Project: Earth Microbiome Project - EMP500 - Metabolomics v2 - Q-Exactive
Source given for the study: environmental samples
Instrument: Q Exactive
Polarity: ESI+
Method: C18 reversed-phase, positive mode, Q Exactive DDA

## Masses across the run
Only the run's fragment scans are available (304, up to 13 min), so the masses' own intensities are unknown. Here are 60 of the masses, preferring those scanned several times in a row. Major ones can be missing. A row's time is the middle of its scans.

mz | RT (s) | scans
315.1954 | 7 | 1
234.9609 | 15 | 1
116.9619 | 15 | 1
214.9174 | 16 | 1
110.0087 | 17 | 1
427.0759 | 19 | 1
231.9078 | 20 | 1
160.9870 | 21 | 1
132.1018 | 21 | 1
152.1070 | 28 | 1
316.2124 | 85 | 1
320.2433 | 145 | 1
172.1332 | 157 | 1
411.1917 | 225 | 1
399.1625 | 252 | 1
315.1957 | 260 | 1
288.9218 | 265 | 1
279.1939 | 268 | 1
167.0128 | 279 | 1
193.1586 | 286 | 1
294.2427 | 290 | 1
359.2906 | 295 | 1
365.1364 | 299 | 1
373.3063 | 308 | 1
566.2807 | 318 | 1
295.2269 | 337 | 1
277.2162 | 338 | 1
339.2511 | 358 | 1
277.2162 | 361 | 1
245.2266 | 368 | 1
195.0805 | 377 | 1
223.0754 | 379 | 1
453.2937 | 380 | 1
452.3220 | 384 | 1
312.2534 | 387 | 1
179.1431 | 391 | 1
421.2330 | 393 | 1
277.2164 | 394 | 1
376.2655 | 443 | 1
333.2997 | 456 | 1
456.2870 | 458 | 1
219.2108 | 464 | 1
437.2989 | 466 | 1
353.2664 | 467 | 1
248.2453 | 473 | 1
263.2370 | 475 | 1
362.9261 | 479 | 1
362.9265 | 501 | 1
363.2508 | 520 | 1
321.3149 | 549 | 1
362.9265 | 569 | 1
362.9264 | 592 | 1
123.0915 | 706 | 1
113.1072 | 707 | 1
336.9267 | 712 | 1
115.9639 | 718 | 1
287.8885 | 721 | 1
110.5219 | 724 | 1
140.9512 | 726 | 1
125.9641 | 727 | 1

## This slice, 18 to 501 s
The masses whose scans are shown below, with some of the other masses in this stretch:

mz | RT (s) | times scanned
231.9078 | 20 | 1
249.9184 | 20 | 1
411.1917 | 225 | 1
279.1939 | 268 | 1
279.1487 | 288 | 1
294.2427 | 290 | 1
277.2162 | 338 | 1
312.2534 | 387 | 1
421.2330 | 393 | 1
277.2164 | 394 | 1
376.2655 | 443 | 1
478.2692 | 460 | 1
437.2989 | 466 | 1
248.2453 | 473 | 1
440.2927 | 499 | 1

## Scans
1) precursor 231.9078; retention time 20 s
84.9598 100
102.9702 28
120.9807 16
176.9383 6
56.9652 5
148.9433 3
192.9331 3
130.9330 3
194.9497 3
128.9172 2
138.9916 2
Best ion formula, uncertain: C3HCl3N3O3+. Much of the strong signal is not assigned to this ion.

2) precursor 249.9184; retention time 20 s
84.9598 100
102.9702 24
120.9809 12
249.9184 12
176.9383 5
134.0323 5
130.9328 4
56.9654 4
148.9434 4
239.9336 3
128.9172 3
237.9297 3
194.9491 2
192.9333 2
Best ion formula, uncertain: C3H3Cl3N3O4+. This ion alone may not settle the call.
Fragment ions:
  84.9598 CH3Cl2+
  102.9702 C2ClN2O+
  120.9809 C2H2ClN2O2+
  249.9184 C3H3Cl3N3O4+ precursor

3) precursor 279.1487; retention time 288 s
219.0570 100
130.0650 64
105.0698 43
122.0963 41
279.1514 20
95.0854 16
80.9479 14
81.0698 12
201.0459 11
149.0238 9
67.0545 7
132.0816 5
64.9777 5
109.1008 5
C18H19N2O+; most likely C18H18N2O as [M+H]+. No structure assigned.
Fragment ions:
  67.0545 C5H7+
  81.0698 C6H9+
  95.0854 C7H11+
  105.0698 C8H9+
  109.1008 C8H13+
  122.0963 C8H12N+
  130.0650 C9H8N+
  132.0816 C9H10N+
  279.1514 C18H19N2O+ precursor
Chance of each structure for C18H18N2O [M+H]+:
  2-(1H-indol-3-yl)-N-(2-phenylethyl)acetamide, O=C(Cc1c[nH]c2ccccc12)NCCc1ccccc1 (in silico): 17%
  something else: 83%

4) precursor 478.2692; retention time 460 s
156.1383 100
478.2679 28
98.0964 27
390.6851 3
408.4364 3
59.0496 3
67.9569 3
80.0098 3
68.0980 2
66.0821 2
Low-mass fragments fit 156.1383 C9H18NO+, 98.0964 C6H12N+.

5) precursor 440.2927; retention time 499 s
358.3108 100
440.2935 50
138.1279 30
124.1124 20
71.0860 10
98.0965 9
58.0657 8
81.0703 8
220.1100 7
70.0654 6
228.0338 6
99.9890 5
Ranked ion formulas (unconfirmed): C24H43NO4P+ 0.72. The first would be C24H42NO4P as [M+H]+. If C24H43NO4P+: fragment formulas: 358.3108 C24H40NO+, 220.1100 C9H19NO3P+, 138.1279 C9H16N+, 124.1124 C8H14N+, 98.0965 C6H12N+, 81.0703 C6H9+, 71.0860 C5H11+, 70.0654 C4H8N+, 58.0657 C3H8N+.

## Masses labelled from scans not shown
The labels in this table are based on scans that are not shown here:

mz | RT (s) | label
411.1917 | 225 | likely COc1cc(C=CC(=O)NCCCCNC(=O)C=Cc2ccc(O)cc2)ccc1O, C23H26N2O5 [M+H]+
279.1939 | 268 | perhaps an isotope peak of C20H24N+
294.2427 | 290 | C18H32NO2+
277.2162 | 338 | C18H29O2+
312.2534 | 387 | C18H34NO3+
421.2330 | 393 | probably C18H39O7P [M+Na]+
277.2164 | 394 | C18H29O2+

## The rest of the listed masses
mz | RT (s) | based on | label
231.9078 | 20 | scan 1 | tentatively C3HCl3N3O3+ (the spectrum may be mixed)
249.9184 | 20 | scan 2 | tentatively C3H3Cl3N3O4+
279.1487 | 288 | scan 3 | probably C18H18N2O [M+H]+
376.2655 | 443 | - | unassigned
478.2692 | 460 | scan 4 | unassigned
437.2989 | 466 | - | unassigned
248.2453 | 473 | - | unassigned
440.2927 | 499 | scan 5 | unassigned